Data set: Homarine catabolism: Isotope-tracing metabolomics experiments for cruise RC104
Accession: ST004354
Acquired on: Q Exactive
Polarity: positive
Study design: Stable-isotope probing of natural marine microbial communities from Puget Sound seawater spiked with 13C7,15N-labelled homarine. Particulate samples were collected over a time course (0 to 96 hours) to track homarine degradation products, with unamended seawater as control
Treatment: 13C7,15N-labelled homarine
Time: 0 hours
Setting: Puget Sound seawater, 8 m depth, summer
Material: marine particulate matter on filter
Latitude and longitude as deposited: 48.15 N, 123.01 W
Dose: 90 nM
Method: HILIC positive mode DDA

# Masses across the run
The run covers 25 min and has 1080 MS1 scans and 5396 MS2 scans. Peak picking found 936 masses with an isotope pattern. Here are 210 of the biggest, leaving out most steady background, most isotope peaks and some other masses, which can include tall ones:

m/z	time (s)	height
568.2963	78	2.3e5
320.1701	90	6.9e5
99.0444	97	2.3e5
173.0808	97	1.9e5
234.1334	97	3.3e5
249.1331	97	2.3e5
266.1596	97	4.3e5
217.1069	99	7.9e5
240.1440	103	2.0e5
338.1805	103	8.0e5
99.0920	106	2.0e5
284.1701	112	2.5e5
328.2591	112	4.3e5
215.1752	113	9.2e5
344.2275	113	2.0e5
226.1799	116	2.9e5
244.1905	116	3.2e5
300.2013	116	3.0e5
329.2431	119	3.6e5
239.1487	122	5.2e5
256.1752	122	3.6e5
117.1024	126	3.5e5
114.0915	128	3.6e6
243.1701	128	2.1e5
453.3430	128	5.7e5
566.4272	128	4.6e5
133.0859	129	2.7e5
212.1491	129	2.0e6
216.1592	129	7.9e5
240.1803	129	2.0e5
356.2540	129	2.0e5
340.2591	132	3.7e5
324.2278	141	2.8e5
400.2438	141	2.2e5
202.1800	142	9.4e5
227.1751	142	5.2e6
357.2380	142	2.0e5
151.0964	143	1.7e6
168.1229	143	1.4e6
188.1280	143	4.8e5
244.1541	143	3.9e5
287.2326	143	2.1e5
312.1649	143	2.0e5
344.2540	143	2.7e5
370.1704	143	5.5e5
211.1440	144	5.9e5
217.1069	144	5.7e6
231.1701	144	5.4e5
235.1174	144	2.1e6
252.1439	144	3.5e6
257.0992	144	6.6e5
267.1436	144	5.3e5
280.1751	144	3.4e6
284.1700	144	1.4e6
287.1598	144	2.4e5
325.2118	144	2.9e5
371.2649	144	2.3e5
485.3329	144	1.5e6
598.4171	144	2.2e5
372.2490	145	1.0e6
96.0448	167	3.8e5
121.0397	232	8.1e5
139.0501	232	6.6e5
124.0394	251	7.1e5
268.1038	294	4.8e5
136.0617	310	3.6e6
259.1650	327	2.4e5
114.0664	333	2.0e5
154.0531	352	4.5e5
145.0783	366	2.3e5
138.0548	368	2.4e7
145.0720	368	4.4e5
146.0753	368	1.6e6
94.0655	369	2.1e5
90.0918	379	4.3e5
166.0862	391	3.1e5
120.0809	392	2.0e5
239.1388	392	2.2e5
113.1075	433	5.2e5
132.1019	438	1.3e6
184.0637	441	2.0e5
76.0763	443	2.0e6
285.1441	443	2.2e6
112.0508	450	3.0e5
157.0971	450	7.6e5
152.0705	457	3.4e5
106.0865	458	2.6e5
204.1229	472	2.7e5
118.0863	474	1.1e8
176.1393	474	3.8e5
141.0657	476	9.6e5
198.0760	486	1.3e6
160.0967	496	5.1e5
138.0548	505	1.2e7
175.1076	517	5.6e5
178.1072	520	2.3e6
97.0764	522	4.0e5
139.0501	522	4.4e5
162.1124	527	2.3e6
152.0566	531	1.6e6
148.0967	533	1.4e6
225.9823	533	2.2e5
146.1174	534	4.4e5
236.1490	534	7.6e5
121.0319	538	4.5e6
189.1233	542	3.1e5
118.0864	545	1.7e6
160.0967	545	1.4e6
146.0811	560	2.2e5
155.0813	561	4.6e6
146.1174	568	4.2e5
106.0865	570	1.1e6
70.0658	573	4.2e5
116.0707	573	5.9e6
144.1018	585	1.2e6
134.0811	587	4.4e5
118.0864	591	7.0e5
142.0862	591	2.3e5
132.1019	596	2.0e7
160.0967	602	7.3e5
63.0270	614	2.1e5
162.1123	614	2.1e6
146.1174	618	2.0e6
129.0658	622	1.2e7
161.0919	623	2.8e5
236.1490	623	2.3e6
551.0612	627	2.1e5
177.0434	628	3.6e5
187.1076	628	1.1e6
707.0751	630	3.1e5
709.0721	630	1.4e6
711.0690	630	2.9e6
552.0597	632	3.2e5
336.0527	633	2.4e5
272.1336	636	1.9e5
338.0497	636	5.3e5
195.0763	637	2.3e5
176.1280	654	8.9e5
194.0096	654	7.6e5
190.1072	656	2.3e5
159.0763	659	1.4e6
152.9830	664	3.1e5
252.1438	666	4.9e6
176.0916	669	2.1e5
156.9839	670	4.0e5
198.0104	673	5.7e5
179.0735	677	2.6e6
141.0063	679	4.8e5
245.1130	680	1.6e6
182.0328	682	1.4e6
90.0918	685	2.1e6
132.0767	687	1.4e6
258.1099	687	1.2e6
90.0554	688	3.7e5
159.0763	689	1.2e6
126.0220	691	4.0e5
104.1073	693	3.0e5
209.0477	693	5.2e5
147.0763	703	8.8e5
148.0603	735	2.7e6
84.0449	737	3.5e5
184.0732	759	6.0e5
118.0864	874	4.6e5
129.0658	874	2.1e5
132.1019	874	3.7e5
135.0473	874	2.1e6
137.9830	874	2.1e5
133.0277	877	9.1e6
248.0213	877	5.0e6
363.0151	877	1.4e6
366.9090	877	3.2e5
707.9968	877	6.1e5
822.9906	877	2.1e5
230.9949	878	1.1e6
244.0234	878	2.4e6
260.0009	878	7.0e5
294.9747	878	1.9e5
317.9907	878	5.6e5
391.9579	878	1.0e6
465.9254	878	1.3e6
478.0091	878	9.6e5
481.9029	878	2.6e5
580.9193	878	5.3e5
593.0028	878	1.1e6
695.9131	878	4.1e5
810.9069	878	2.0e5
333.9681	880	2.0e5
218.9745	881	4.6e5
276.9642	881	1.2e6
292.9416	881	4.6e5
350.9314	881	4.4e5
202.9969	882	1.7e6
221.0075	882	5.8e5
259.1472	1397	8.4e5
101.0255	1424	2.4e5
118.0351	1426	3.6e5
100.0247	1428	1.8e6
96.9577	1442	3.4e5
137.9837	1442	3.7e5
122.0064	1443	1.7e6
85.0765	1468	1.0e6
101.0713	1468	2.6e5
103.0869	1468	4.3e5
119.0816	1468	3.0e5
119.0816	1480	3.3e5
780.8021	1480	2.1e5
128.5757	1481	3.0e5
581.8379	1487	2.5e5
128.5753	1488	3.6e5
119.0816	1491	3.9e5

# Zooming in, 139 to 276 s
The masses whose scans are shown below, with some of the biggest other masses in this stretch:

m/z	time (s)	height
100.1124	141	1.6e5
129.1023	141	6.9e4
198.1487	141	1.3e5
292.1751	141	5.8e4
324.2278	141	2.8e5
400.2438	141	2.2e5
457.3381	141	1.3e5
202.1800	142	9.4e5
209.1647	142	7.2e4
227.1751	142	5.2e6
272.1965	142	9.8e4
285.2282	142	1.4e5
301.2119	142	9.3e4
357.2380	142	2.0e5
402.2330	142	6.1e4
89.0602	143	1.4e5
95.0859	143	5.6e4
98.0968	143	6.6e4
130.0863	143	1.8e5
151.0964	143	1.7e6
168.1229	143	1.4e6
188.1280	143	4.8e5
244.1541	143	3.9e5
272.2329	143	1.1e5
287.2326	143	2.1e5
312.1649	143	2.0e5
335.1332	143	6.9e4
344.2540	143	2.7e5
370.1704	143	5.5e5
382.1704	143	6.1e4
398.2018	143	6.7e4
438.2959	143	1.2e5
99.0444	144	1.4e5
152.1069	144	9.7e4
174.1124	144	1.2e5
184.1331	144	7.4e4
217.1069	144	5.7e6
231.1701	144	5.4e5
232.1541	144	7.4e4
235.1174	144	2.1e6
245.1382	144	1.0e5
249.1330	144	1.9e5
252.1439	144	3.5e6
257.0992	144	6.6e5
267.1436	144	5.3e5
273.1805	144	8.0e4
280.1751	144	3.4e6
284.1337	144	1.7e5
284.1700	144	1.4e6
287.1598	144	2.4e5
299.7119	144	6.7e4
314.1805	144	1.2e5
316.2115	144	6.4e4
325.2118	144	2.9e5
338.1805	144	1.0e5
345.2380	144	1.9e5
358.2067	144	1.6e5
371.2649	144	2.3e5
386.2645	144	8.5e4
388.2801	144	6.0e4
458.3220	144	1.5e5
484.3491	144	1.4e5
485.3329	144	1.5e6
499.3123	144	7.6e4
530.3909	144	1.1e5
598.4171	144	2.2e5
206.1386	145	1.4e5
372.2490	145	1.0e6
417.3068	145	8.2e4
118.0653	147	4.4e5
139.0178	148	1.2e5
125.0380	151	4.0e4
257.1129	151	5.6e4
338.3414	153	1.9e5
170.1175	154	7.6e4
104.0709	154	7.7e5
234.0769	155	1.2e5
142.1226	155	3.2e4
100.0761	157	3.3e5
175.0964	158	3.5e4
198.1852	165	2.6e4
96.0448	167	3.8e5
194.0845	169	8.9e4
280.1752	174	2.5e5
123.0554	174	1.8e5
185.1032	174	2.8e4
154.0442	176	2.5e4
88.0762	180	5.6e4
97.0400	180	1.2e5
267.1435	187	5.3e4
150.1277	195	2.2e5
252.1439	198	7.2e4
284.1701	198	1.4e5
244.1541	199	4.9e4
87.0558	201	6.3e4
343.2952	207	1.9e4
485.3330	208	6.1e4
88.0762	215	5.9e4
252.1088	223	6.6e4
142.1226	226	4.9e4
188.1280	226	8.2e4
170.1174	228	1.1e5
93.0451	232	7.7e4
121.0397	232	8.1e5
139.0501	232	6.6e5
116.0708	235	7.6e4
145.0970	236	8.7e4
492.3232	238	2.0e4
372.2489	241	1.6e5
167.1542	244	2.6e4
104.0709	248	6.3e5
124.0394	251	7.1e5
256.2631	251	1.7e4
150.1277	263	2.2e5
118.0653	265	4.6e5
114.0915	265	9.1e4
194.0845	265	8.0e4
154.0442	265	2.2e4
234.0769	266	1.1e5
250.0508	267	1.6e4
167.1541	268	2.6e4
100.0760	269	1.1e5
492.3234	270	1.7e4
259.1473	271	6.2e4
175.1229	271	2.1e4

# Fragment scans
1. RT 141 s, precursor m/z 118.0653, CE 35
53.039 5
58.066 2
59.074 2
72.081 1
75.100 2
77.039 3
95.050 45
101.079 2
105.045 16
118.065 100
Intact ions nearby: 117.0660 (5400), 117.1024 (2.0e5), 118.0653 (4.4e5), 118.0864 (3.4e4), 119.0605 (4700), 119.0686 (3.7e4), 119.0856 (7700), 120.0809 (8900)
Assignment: Best ion formula, uncertain: C8H8N+.

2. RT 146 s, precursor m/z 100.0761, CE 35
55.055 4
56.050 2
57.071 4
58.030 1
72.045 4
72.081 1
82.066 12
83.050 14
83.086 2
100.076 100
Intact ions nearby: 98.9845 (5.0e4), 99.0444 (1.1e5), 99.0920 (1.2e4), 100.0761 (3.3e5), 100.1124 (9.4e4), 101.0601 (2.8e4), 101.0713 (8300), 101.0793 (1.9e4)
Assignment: Ion C5H10NO+, likely [M+H]+ of C5H9NO; structure open. Estimated probability 0.84.
Structure candidates for C5H9NO [M+H]+, most likely first: Butyl isocyanate, CCCCN=C=O (16%); 4-ethylazetidin-2-one, CCC1CC(=O)N1 (7%); other (77%)
Peak assignments: 100.076: precursor; 83.050: C5H7O+ (loss of NH3); 82.066: C5H8N+ (loss of H2O); 72.081: C4H10N+ (loss of CO); 72.045: C3H6NO+ (loss of C2H4); 58.030: C2H4NO+ (loss of C3H6); 57.071: C4H9+ (loss of HNCO); 56.050: C3H6N+ (loss of C2H4O); 55.055: C4H7+ (loss of CH3NO)

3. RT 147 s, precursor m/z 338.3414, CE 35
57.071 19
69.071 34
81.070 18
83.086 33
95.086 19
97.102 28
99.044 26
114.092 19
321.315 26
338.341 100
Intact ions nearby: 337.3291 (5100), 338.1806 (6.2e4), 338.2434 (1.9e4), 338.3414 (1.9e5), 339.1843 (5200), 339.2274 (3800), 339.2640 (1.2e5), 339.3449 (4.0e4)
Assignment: Likely the lipid FA 22:1 amide (C22H43NO, [M+H]+). Estimated probability 0.84.
Peak assignments: 338.341: precursor; 114.092: C6H12NO+; 97.102: C7H13+; 95.086: C7H11+; 83.086: C6H11+; 81.070: C6H9+; 69.071: C5H9+; 57.071: C4H9+

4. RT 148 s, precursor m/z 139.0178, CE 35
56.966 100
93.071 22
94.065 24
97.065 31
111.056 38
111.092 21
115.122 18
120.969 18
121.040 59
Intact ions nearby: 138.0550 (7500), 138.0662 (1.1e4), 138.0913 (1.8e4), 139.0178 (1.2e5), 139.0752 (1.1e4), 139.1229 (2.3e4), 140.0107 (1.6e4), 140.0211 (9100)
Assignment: Likely calcium adduct ion: CaC4H7N2O+. A better scan would help confirm this. Estimated probability 0.90.

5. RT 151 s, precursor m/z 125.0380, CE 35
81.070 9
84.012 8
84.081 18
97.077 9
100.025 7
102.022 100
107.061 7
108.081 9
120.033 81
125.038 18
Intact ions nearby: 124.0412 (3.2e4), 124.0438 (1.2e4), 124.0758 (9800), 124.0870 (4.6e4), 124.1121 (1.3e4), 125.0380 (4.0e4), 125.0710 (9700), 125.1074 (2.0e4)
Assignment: Not annotated. The spectrum may be mixed.

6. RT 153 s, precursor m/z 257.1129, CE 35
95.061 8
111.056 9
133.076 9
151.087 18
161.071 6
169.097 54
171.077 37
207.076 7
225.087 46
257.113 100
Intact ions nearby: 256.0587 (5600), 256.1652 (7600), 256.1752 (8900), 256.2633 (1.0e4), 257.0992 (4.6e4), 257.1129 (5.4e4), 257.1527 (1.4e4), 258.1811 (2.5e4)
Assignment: Ion formula C11H17N2O5+; adduct and structure open. Estimated probability 0.93.
Peak assignments: 257.113: precursor; 225.087: C10H13N2O4+ (loss of CH4O); 207.076: C10H11N2O3+; 171.077: C7H11N2O3+ (loss of C4H6O2); 169.097: C8H13N2O2+ (loss of C3H4O3); 161.071: C9H9N2O+; 151.087: C8H11N2O+ (loss of C3H6O4); 133.076: C8H9N2+ (loss of C3H8O5); 111.056: C5H7N2O+ (loss of C6H10O4); 95.061: C5H7N2+ (loss of C6H10O5)

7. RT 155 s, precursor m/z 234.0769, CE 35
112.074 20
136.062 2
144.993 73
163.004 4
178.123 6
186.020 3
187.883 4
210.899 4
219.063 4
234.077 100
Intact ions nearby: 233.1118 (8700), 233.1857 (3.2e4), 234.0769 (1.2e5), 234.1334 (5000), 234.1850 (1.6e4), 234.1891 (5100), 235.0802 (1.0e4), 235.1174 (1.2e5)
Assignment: [M+Na]+ of C7H17NO4S; best candidate, uncertain: C[N+](C)(CCO)CCCS(=O)(=O)[O-]. Estimated probability 0.54. Likely class: Organic sulfonic acids and derivatives.
Structure candidates for C7H17NO4S [M+Na]+, most likely first: C[N+](C)(CCO)CCCS(=O)(=O)[O-] (54%); other (46%)
Peak assignments: 234.077: precursor; 163.004: C3H8NaO4S+ (loss of C4H9N); 144.993: C3H6NaO3S+ (loss of C4H11NO); 112.074: C4H11NNaO+ (loss of C3H6O3S)

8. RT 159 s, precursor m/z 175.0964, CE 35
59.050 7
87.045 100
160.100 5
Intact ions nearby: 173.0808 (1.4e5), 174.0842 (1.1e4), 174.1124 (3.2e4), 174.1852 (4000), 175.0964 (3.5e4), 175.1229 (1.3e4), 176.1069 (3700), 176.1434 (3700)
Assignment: Ion C8H15O4+, likely [M+H]+ of C8H14O4; structure open. Estimated probability 0.88.
Peak assignments: 87.045: C4H7O2+ (loss of C4H8O2); 59.050: C3H7O+ (loss of C5H8O3)

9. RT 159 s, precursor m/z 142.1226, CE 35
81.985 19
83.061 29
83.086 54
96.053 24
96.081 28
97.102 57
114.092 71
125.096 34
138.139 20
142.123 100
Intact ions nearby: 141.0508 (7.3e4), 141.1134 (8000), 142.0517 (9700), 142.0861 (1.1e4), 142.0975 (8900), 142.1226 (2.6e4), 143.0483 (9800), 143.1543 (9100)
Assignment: Ion formula C8H16NO+; adduct and structure open. Estimated probability 1.00.
Structure candidates for C8H17NO2 [M+H-H2O]+, most likely first: Pregabalin, CC(C)CC(CN)CC(=O)O (14%); 3-aminooctanoic acid, CCCCCC(N)CC(=O)O (3%); other (83%)
Peak assignments: 142.123: precursor; 125.096: C8H13O+ (loss of NH3); 114.092: C6H12NO+ (loss of C2H4); 97.102: C7H13+ (loss of CH3NO); 96.081: C6H10N+ (loss of C2H6O); 83.086: C6H11+ (loss of C2H5NO)

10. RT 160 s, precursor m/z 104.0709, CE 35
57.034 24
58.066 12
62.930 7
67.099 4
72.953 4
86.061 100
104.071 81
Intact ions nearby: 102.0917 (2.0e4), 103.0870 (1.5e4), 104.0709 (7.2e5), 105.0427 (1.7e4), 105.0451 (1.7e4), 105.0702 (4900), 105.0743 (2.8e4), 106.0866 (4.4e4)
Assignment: [M+H]+ of C4H9NO2, probably 3-aminoisobutanoic acid, CC(CN)C(=O)O. Estimated probability 0.80.
Structure candidates for C4H9NO2 [M+H]+, most likely first: 3-aminoisobutanoic acid, CC(CN)C(=O)O (80%); other (20%)
Peak assignments: 104.071: precursor; 86.061: C4H8NO+ (loss of H2O); 58.066: C3H8N+ (loss of CH2O2); 57.034: C3H5O+ (loss of CH5NO)

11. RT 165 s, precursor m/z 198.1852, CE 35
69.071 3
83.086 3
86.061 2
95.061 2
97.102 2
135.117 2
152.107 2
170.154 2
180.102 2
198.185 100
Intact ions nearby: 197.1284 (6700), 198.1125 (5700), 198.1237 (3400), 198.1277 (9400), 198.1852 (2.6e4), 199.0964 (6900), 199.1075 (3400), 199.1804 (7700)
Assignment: [M+H]+ of C12H23NO; best candidate, uncertain: Azacyclotridecan-2-one, O=C1CCCCCCCCCCCN1. Estimated probability 0.52.
Structure candidates for C12H23NO [M+H]+, most likely first: Azacyclotridecan-2-one, O=C1CCCCCCCCCCCN1 (52%); 4-(2,2,3-trimethylcyclopentyl)butanamide, CC1CCC(CCCC(N)=O)C1(C)C (11%); 1-ethyl-5-hexylpyrrolidin-2-one, CCCCCCC1CCC(=O)N1CC (4%); other (33%)
Peak assignments: 198.185: precursor; 170.154: C10H20NO+ (loss of C2H4); 135.117: C10H15+; 97.102: C7H13+ (loss of C5H11NO); 86.061: C4H8NO+ (loss of C8H16); 83.086: C6H11+ (loss of C6H13NO); 69.071: C5H9+ (loss of C7H15NO)

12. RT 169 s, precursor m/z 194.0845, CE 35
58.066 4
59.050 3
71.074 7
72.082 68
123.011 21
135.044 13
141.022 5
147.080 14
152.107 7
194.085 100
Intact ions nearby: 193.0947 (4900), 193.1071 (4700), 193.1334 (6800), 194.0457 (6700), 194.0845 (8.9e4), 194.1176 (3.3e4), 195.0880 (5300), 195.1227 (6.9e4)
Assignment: Best ion formula, uncertain: C7H16NO3S+. Estimated probability 0.77.
Peak assignments: 194.085: precursor; 123.011: C3H7O3S+ (loss of C4H9N); 72.082: C4H10N+ (loss of C3H6O3S); 59.050: C3H7O+ (loss of C4H9NO2S); 58.066: C3H8N+ (loss of C4H8O3S)

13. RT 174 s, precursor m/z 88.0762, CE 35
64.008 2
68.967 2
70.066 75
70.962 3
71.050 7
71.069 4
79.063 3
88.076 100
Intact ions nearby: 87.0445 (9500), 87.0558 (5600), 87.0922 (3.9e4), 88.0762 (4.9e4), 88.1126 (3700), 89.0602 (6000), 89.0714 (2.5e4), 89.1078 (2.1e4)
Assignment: Neutral losses: H2O to 70.066. By mass alone: 71.050 C4H7O+, 70.066 C4H8N+. Possible markers: 70.066 (proline immonium).

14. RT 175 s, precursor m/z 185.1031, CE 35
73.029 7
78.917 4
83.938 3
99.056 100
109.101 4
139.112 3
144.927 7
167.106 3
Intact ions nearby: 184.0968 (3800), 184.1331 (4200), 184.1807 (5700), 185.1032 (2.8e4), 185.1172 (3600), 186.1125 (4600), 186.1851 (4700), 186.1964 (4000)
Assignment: Ion formula C7H13N4O2+; adduct and structure open. A better scan would help confirm this. Estimated probability 0.95.
Peak assignments: 99.056: C4H7N2O+ (loss of C3H6N2O); 73.029: C3H5O2+ (loss of C4H8N4)

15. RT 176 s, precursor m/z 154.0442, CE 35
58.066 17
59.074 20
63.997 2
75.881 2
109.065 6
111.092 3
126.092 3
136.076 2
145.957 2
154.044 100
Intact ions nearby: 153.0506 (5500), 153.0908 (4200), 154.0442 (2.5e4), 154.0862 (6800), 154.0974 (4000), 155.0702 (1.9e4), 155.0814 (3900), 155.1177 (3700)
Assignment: By mass alone: 109.065 C7H9O+.

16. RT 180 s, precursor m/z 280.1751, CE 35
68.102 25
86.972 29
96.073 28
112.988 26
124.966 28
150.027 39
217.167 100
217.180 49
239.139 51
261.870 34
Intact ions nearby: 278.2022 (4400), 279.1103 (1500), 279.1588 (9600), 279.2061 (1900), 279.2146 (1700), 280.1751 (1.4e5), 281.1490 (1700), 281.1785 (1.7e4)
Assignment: Best ion formula, uncertain: C12H26NO6+.

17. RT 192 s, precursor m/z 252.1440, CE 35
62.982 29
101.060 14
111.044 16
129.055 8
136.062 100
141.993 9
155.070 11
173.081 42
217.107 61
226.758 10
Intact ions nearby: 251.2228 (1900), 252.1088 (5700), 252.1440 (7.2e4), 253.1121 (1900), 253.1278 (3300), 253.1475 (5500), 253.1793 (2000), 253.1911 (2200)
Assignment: Ion formula C10H22NO6+; adduct and structure open. This ion alone may not settle the call. Estimated probability 0.98.
Peak assignments: 217.107: C10H17O5+ (loss of H2O + NH3); 173.081: C8H13O4+; 155.070: C8H11O3+; 129.055: C6H9O3+; 111.044: C6H7O2+; 101.060: C5H9O2+ (loss of C5H13NO4)

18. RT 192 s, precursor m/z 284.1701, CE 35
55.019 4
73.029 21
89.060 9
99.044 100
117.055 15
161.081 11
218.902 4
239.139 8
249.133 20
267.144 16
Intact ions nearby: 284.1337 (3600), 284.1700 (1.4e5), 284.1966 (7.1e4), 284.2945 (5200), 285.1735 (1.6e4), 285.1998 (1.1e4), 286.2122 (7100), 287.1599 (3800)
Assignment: Ion formula C11H26NO7+; adduct and structure open. Estimated probability 1.00.
Peak assignments: 267.144: C11H23O7+ (loss of NH3); 249.133: C11H21O6+ (loss of H2O + NH3); 117.055: C5H9O3+; 99.044: C5H7O2+; 89.060: C4H9O2+ (loss of C7H17NO5); 73.029: C3H5O2+; 55.019: C3H3O+

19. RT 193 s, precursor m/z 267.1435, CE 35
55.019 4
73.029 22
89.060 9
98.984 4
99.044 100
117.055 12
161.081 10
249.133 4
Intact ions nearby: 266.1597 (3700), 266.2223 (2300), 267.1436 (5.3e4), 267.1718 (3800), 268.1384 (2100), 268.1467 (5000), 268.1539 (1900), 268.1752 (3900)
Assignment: Ion formula C11H23O7+; adduct and structure open. Estimated probability 1.00.
Peak assignments: 249.133: C11H21O6+ (loss of H2O); 161.081: C7H13O4+ (loss of C4H10O3); 117.055: C5H9O3+ (loss of C6H14O4); 99.044: C5H7O2+; 89.060: C4H9O2+ (loss of C7H14O5); 73.029: C3H5O2+ (loss of C8H18O5)

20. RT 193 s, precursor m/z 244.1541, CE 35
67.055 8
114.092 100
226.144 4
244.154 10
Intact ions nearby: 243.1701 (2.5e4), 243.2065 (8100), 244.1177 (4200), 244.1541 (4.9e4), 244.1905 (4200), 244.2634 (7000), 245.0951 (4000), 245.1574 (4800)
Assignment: Ion formula C12H22NO4+; adduct and structure open. Estimated probability 1.00.
Peak assignments: 244.154: precursor; 226.144: C12H20NO3+ (loss of H2O); 114.092: C6H12NO+ (loss of C6H10O3); 67.055: C5H7+ (loss of C7H15NO4)

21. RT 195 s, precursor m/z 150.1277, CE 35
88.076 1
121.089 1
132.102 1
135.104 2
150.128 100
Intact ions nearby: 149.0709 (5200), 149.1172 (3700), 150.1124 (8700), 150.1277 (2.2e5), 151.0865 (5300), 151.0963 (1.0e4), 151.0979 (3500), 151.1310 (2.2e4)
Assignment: Ion formula C10H16N+; adduct and structure open. Estimated probability 0.99.
Peak assignments: 150.128: precursor; 135.104: C9H13N+•; 121.089: C8H11N+•

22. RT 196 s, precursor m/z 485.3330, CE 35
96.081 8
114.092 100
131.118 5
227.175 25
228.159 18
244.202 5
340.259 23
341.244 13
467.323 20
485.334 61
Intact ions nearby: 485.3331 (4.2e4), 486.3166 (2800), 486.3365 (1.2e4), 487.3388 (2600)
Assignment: Ion C24H45N4O6+, likely [M+H]+ of C24H44N4O6; structure open. Estimated probability 0.91.
Peak assignments: 485.334: precursor; 467.323: C24H43N4O5+ (loss of H2O); 341.244: C18H33N2O4+ (loss of C6H12N2O2); 244.202: C12H26N3O2+; 228.159: C12H22NO3+; 227.175: C12H23N2O2+; 131.118: C6H15N2O+; 114.092: C6H12NO+; 96.081: C6H10N+

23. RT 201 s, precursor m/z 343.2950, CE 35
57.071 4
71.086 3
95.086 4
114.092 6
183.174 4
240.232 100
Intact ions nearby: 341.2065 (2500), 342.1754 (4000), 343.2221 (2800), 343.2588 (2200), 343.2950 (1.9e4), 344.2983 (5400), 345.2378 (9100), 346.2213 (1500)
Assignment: [M]+ of Lauramidopropyl betaine (C19H39N2O3); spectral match. CCCCCCCCCCCC(=O)NCCC[N+](C)(C)CC(=O)O Chain isomers are possible.
Peak assignments: 240.232: C15H30NO+ (loss of C4H9NO2); 95.086: C7H11+; 71.086: C5H11+; 57.071: C4H9+

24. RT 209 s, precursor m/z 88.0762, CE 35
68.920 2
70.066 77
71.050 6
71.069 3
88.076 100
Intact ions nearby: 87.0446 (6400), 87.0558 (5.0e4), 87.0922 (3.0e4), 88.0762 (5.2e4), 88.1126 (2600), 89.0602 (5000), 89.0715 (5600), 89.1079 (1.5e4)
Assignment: Ion formula C4H10NO+; adduct and structure open. Estimated probability 0.91.
Structure candidates for C4H9NO [M+H]+, most likely first: 3-methylazetidin-2-ol, CC1CNC1O (7%); 3-aminobut-3-en-2-ol, C=C(N)C(C)O (7%); 2-(1-Aziridinyl)ethanol, OCCN1CC1 (6%); 2-aminobut-3-en-2-ol, C=CC(C)(N)O (4%); other (76%)
Peak assignments: 88.076: precursor; 71.050: C4H7O+ (loss of NH3); 70.066: C4H8N+ (loss of H2O)

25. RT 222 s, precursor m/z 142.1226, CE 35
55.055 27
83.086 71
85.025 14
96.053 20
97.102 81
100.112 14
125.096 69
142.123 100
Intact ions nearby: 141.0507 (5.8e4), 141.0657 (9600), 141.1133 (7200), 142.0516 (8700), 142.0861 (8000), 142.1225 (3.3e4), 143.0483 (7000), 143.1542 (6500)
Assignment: Ion formula C8H16NO+; adduct and structure open. May be an in-source fragment. Estimated probability 0.99.
Peak assignments: 142.123: precursor; 125.096: C8H13O+ (loss of NH3); 100.112: C6H14N+ (loss of C2H2O); 97.102: C7H13+ (loss of CH3NO); 83.086: C6H11+ (loss of C2H5NO); 55.055: C4H7+ (loss of C4H9NO)

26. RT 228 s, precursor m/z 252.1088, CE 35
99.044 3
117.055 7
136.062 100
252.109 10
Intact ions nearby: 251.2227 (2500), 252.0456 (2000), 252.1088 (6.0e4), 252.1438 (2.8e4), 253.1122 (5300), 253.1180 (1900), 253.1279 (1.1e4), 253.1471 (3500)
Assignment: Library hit: Deoxyadenosine; C10H13N5O3; [M+H]+; Nc1ncnc2c1ncn2C1CC(O)C(CO)O1.
Peak assignments: 252.109: precursor; 136.062: C5H6N5+ protonated adenine; 117.055: C5H9O3+ (piece *C1CC(O)C(CO)O1); 99.044: C5H7O2+ (loss of C5H7N5O)

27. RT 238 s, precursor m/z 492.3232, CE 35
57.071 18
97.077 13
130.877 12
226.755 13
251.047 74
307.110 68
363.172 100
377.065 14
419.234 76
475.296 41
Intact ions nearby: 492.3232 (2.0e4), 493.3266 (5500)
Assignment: Ion C28H47NO4P+, likely [M+NH4]+ of C28H43O4P; structure open. Estimated probability 0.91. Likely class: Organic phosphoric acids and derivatives.
Structure candidates for C28H43O4P [M+NH4]+, most likely first: bis(2,4-ditert-butylphenyl) hydrogen phosphate, CC(C)(C)c1ccc(OP(=O)(O)Oc2ccc(C(C)(C)C)cc2C(C)(C)C)c(C(C)(C)C)c1 (53%); bis(2,6-ditert-butylphenyl) hydrogen phosphate, CC(C)(C)c1cccc(C(C)(C)C)c1OP(=O)(O)Oc1c(C(C)(C)C)cccc1C(C)(C)C (4%); bis(3,5-ditert-butylphenyl) hydrogen phosphate, CC(C)(C)c1cc(OP(=O)(O)Oc2cc(C(C)(C)C)cc(C(C)(C)C)c2)cc(C(C)(C)C)c1 (3%); other (40%)
Peak assignments: 363.172: C20H28O4P+ (loss of C8H19N); 307.110: C16H20O4P+ (loss of C12H27N); 251.047: C12H12O4P+; 57.071: C4H9+

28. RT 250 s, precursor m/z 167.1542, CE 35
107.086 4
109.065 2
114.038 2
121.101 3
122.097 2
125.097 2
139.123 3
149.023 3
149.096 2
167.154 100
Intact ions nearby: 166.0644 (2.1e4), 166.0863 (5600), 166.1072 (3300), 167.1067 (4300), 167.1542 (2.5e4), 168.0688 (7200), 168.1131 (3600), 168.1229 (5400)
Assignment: Ion formula C10H19N2+; adduct and structure open.

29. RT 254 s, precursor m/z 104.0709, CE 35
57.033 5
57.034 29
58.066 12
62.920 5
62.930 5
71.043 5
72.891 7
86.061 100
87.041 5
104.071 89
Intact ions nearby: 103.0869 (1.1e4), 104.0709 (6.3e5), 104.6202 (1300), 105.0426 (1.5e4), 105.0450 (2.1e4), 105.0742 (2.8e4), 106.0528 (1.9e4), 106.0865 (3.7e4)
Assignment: [M+H]+ of C4H9NO2, probably 3-aminoisobutanoic acid, CC(CN)C(=O)O. Estimated probability 0.76.
Structure candidates for C4H9NO2 [M+H]+, most likely first: 3-aminoisobutanoic acid, CC(CN)C(=O)O (76%); other (24%)
Peak assignments: 104.071: precursor; 86.061: C4H8NO+ (loss of H2O); 58.066: C3H8N+ (loss of CH2O2); 57.034: C3H5O+ (loss of CH5NO); 57.033: C3H5O+ (loss of CH5NO)

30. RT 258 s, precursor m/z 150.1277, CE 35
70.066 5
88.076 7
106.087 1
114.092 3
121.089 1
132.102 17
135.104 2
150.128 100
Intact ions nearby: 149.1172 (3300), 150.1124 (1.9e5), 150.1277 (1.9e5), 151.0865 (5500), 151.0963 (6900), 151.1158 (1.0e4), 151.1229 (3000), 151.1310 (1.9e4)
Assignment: Ion formula C10H16N+; adduct and structure open. The spectrum may be mixed.

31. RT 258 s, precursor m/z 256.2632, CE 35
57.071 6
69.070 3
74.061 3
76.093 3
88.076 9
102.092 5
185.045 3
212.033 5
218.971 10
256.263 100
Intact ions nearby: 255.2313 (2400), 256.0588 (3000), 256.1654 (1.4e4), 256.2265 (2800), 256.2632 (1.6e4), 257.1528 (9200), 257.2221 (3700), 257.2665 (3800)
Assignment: Ion formula C16H34NO+; adduct and structure open. Estimated probability 0.98. The spectrum may be mixed.
Peak assignments: 256.263: precursor; 102.092: C5H12NO+ (loss of C11H22); 88.076: C4H10NO+ (loss of C12H24); 74.061: C3H8NO+ (loss of C13H26); 69.070: C5H9+ (loss of C11H25NO); 57.071: C4H9+ (loss of C12H25NO)

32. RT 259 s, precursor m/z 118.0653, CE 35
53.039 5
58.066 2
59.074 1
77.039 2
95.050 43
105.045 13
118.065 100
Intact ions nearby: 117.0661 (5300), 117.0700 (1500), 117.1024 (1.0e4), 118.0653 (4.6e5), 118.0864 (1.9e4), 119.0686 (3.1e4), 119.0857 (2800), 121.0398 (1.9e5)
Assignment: Best ion formula, uncertain: C8H8N+.

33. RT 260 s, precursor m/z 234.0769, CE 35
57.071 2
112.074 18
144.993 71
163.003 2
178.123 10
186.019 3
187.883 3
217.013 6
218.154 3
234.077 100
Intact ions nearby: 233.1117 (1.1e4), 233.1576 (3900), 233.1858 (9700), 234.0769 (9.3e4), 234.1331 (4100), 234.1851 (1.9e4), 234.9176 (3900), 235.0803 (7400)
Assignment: [M+Na]+ of C7H17NO4S; best candidate, uncertain: C[N+](C)(CCO)CCCS(=O)(=O)[O-]. Estimated probability 0.54. Likely class: Organic sulfonic acids and derivatives.
Structure candidates for C7H17NO4S [M+Na]+, most likely first: C[N+](C)(CCO)CCCS(=O)(=O)[O-] (54%); other (46%)
Peak assignments: 234.077: precursor; 144.993: C3H6NaO3S+ (loss of C4H11NO); 112.074: C4H11NNaO+ (loss of C3H6O3S)

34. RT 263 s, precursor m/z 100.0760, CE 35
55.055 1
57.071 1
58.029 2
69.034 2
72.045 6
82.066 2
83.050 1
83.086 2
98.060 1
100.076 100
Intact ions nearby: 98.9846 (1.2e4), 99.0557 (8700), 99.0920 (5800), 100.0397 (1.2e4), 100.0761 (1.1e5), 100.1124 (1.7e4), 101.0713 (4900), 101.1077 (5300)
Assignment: Ion C5H10NO+, likely [M+H]+ of C5H9NO; structure open. Estimated probability 0.86.
Structure candidates for C5H9NO [M+H]+, most likely first: Butyl isocyanate, CCCCN=C=O (16%); 4-ethylazetidin-2-one, CCC1CC(=O)N1 (7%); other (77%)
Peak assignments: 100.076: precursor; 83.050: C5H7O+ (loss of NH3); 82.066: C5H8N+ (loss of H2O); 72.045: C3H6NO+ (loss of C2H4); 69.034: C4H5O+ (loss of CH5N); 58.029: C2H4NO+ (loss of C3H6); 57.071: C4H9+ (loss of HNCO); 55.055: C4H7+ (loss of CH3NO)

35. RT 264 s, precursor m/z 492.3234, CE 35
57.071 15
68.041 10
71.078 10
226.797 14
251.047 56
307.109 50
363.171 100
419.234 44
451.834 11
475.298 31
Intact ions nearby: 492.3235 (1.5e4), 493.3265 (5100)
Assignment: Ion C28H47NO4P+, likely [M+NH4]+ of C28H43O4P; structure open.

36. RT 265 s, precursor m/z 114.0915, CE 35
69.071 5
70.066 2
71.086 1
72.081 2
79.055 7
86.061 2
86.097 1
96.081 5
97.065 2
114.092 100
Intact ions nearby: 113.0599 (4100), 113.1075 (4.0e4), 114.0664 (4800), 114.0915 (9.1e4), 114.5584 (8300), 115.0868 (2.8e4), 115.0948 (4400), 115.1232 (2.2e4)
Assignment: Ion formula C6H12NO+; adduct and structure open. Estimated probability 1.00.
Peak assignments: 114.092: precursor; 97.065: C6H9O+ (loss of NH3); 96.081: C6H10N+ (loss of H2O); 86.097: C5H12N+ (loss of CO); 86.061: C4H8NO+ (loss of C2H4); 79.055: C6H7+ (loss of H2O + NH3); 72.081: C4H10N+ (loss of C2H2O); 71.086: C5H11+ (loss of HNCO); 70.066: C4H8N+ (loss of C2H4O); 69.071: C5H9+ (loss of CH3NO)

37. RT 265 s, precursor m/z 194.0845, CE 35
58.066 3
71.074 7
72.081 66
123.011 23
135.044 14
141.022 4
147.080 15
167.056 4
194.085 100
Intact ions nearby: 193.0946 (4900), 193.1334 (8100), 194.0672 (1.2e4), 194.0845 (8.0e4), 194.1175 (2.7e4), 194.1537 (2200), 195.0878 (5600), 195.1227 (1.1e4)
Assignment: Best ion formula, uncertain: C7H16NO3S+. Estimated probability 0.77.
Peak assignments: 194.085: precursor; 123.011: C3H7O3S+ (loss of C4H9N); 72.081: C4H10N+ (loss of C3H6O3S); 58.066: C3H8N+ (loss of C4H8O3S)

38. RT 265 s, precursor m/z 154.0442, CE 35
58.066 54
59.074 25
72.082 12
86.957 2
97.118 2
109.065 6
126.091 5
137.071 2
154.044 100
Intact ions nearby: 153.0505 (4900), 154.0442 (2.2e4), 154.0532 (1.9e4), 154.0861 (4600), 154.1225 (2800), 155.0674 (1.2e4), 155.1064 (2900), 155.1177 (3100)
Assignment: By mass alone: 109.065 C7H9O+. The spectrum may be mixed.

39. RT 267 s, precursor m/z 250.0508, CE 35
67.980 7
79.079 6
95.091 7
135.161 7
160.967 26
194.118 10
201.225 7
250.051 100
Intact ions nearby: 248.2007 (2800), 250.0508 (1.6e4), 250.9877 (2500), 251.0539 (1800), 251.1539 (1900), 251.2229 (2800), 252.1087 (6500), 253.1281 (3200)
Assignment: Ion formula C7H17KNO4S+; adduct and structure open. This ion alone may not settle the call.

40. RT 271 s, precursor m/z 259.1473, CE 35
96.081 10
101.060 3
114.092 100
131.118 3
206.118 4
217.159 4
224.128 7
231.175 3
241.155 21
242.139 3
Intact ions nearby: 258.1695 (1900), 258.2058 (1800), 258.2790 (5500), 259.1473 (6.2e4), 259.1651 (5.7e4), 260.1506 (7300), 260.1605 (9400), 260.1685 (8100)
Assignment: By mass alone: 114.092 C6H12NO+, 96.081 C6H10N+. Tentative formulas, best first: C12H23N2O2S+ 0.29. The spectrum may be mixed.

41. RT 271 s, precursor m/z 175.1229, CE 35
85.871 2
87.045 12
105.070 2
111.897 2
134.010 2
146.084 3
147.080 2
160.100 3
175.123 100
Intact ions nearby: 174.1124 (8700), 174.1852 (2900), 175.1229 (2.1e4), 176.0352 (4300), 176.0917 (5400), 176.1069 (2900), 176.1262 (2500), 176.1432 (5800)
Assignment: Best ion formula, uncertain: C11H15N2+. A better scan would help confirm this.

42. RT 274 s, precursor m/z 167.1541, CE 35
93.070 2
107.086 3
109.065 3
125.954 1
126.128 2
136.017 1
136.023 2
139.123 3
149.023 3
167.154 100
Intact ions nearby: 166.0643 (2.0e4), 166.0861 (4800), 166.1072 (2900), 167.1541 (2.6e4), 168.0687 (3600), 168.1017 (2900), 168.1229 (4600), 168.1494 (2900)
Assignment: Best ion formula, uncertain: C10H19N2+.

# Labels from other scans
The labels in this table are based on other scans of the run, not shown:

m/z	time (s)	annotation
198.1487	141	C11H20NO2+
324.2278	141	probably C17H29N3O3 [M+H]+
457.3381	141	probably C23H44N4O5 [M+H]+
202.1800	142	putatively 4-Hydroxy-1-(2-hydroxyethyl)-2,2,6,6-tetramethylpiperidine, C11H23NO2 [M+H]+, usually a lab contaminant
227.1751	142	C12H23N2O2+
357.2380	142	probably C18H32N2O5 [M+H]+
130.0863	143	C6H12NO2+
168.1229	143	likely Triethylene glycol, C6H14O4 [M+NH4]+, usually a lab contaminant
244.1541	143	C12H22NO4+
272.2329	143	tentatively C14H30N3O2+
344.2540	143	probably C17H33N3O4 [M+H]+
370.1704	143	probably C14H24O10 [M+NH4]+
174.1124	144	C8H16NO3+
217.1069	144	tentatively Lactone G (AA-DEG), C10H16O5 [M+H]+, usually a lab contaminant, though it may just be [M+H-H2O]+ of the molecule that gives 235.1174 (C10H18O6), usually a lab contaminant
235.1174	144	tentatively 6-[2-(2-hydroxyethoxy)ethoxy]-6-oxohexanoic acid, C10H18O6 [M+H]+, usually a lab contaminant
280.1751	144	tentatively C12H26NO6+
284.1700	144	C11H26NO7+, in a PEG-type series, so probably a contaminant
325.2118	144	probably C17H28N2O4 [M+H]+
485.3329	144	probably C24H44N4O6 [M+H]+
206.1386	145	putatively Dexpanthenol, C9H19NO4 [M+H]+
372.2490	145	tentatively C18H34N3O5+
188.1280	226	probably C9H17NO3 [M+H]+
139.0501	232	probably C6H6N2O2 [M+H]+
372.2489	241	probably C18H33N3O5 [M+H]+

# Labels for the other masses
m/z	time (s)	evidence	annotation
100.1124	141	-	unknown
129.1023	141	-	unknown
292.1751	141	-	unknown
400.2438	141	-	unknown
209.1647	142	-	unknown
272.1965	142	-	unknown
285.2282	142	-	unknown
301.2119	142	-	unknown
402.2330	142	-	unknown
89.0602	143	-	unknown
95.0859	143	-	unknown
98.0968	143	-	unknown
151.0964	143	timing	probably [M+H]+ of the molecule that gives 168.1229 (likely Triethylene glycol), usually a lab contaminant
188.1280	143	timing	probably [M+H-H2O]+ of the molecule that gives 206.1386 (putatively Dexpanthenol)
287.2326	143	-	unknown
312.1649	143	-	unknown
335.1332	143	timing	probably [M+H-H2O]+ of the molecule that gives 370.1704 (C14H24O10)
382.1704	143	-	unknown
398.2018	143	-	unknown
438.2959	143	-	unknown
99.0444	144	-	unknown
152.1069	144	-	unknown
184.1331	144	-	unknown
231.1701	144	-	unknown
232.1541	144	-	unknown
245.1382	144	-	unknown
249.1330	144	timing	probably [M+H-H2O]+ of the molecule that gives 284.1700 (C11H22O7), in a PEG-type series, so probably a contaminant
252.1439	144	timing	probably [M+NH4]+ of the molecule that gives 235.1174 (C10H18O6), usually a lab contaminant
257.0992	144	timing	probably [M+Na]+ of the molecule that gives 235.1174 (C10H18O6), usually a lab contaminant
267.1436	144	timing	probably [M+H]+ of the molecule that gives 284.1700 (C11H22O7), in a PEG-type series, so probably a contaminant
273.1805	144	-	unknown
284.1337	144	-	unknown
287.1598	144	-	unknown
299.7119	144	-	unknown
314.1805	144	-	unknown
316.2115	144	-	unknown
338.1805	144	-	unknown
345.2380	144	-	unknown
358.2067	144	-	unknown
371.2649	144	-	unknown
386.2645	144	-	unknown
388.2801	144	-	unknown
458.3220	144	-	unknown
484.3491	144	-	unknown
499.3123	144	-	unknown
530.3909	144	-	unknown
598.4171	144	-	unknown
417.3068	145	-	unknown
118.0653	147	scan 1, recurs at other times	tentatively C8H8N+ (perhaps background, or a peak's tail)
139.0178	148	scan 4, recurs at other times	probably a calcium adduct ion (perhaps background, or a peak's tail)
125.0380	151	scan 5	unknown
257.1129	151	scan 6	C11H17N2O5+
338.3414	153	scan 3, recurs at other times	likely FA 22:1 amide, C22H43NO [M+H]+, usually a lab contaminant (perhaps background, or a peak's tail)
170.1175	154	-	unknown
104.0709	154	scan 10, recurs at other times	likely 3-aminoisobutanoic acid, C4H9NO2 [M+H]+ (perhaps background, or a peak's tail)
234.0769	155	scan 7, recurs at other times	tentatively C[N+](C)(CCO)CCCS(=O)(=O)[O-], C7H17NO4S [M+Na]+, usually a lab contaminant (perhaps background, or a peak's tail)
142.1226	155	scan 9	C8H16NO+
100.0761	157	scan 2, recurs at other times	probably C5H9NO [M+H]+ (perhaps background, or a peak's tail)
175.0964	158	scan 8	probably C8H14O4 [M+H]+
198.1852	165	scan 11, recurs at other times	tentatively Azacyclotridecan-2-one, C12H23NO [M+H]+, usually a lab contaminant (perhaps background, or a peak's tail)
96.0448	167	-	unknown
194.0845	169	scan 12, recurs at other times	tentatively C7H16NO3S+ (perhaps background, or a peak's tail)
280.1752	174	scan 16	tentatively C12H26NO6+
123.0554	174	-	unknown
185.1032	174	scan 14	probably C7H13N4O2+
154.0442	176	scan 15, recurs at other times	unknown (perhaps background, or a peak's tail)
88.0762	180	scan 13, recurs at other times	unknown (perhaps background, or a peak's tail)
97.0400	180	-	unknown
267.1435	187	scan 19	C11H23O7+
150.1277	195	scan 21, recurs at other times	C10H16N+ (perhaps background, or a peak's tail)
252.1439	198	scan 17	probably C10H22NO6+
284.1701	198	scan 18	C11H26NO7+
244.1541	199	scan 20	C12H22NO4+
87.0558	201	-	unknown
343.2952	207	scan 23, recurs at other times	putatively Lauramidopropyl betaine or an isomer, C19H39N2O3 [M]+, usually a lab contaminant (perhaps background, or a peak's tail)
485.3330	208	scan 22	probably C24H44N4O6 [M+H]+
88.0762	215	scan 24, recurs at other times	C4H10NO+ (perhaps background, or a peak's tail)
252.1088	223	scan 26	putatively Deoxyadenosine, C10H13N5O3 [M+H]+
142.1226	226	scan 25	C8H16NO+
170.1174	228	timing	probably [M+H-H2O]+ of the molecule that gives 188.1280 (C9H17NO3)
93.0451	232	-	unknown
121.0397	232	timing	probably [M+H-H2O]+ of the molecule that gives 139.0501 (C6H6N2O2)
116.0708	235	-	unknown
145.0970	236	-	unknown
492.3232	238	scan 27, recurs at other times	probably C28H43O4P [M+NH4]+ (perhaps background, or a peak's tail)
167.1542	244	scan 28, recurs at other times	probably C10H19N2+ (perhaps background, or a peak's tail)
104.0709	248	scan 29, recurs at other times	likely 3-aminoisobutanoic acid, C4H9NO2 [M+H]+ (perhaps background, or a peak's tail)
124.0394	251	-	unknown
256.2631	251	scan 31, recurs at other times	C16H34NO+ (the spectrum may be mixed) (perhaps background, or a peak's tail)
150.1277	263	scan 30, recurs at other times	probably C10H16N+ (the spectrum may be mixed) (perhaps background, or a peak's tail)
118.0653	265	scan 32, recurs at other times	tentatively C8H8N+ (perhaps background, or a peak's tail)
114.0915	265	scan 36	C6H12NO+
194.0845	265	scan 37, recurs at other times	tentatively C7H16NO3S+ (perhaps background, or a peak's tail)
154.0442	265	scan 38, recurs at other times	unknown (perhaps background, or a peak's tail)
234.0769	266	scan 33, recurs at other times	tentatively C[N+](C)(CCO)CCCS(=O)(=O)[O-], C7H17NO4S [M+Na]+, usually a lab contaminant (perhaps background, or a peak's tail)
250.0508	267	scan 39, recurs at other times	probably C7H17KNO4S+ (perhaps background, or a peak's tail)
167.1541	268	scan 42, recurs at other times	tentatively C10H19N2+ (perhaps background, or a peak's tail)
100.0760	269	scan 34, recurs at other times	probably C5H9NO [M+H]+ (perhaps background, or a peak's tail)
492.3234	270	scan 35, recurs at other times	probably C28H43O4P [M+NH4]+ (perhaps background, or a peak's tail)
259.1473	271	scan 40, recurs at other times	unknown (perhaps background, or a peak's tail)
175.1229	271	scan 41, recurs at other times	tentatively C11H15N2+ (perhaps background, or a peak's tail)

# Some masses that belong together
- At 143 s, 2 masses probably come from one molecule, likely Triethylene glycol (C6H14O4), usually a lab contaminant: 168.1229 [M+NH4]+ and 151.0964 [M+H]+.
- At 143 s, 2 masses probably come from one molecule, C14H24O10: 370.1704 [M+NH4]+ and 335.1332 [M+H-H2O]+.
- At 144 s, 3 masses probably come from one molecule, tentatively 6-[2-(2-hydroxyethoxy)ethoxy]-6-oxohexanoic acid (C10H18O6), usually a lab contaminant: 235.1174 [M+H]+, 257.0992 [M+Na]+ and 252.1439 [M+NH4]+.
- At 144 s, 3 masses probably come from one molecule, C11H22O7, in a PEG-type series, so probably a contaminant: 284.1700 [M+NH4]+, 267.1436 [M+H]+ and 249.1330 [M+H-H2O]+.
- At 145 s, 2 masses probably come from one molecule, putatively Dexpanthenol (C9H19NO4): 206.1386 [M+H]+ and 188.1280 [M+H-H2O]+.
- At 226 s, 2 masses probably come from one molecule, C9H17NO3: 188.1280 [M+H]+ and 170.1174 [M+H-H2O]+.
- At 232 s, 2 masses probably come from one molecule, C6H6N2O2: 139.0501 [M+H]+ and 121.0397 [M+H-H2O]+.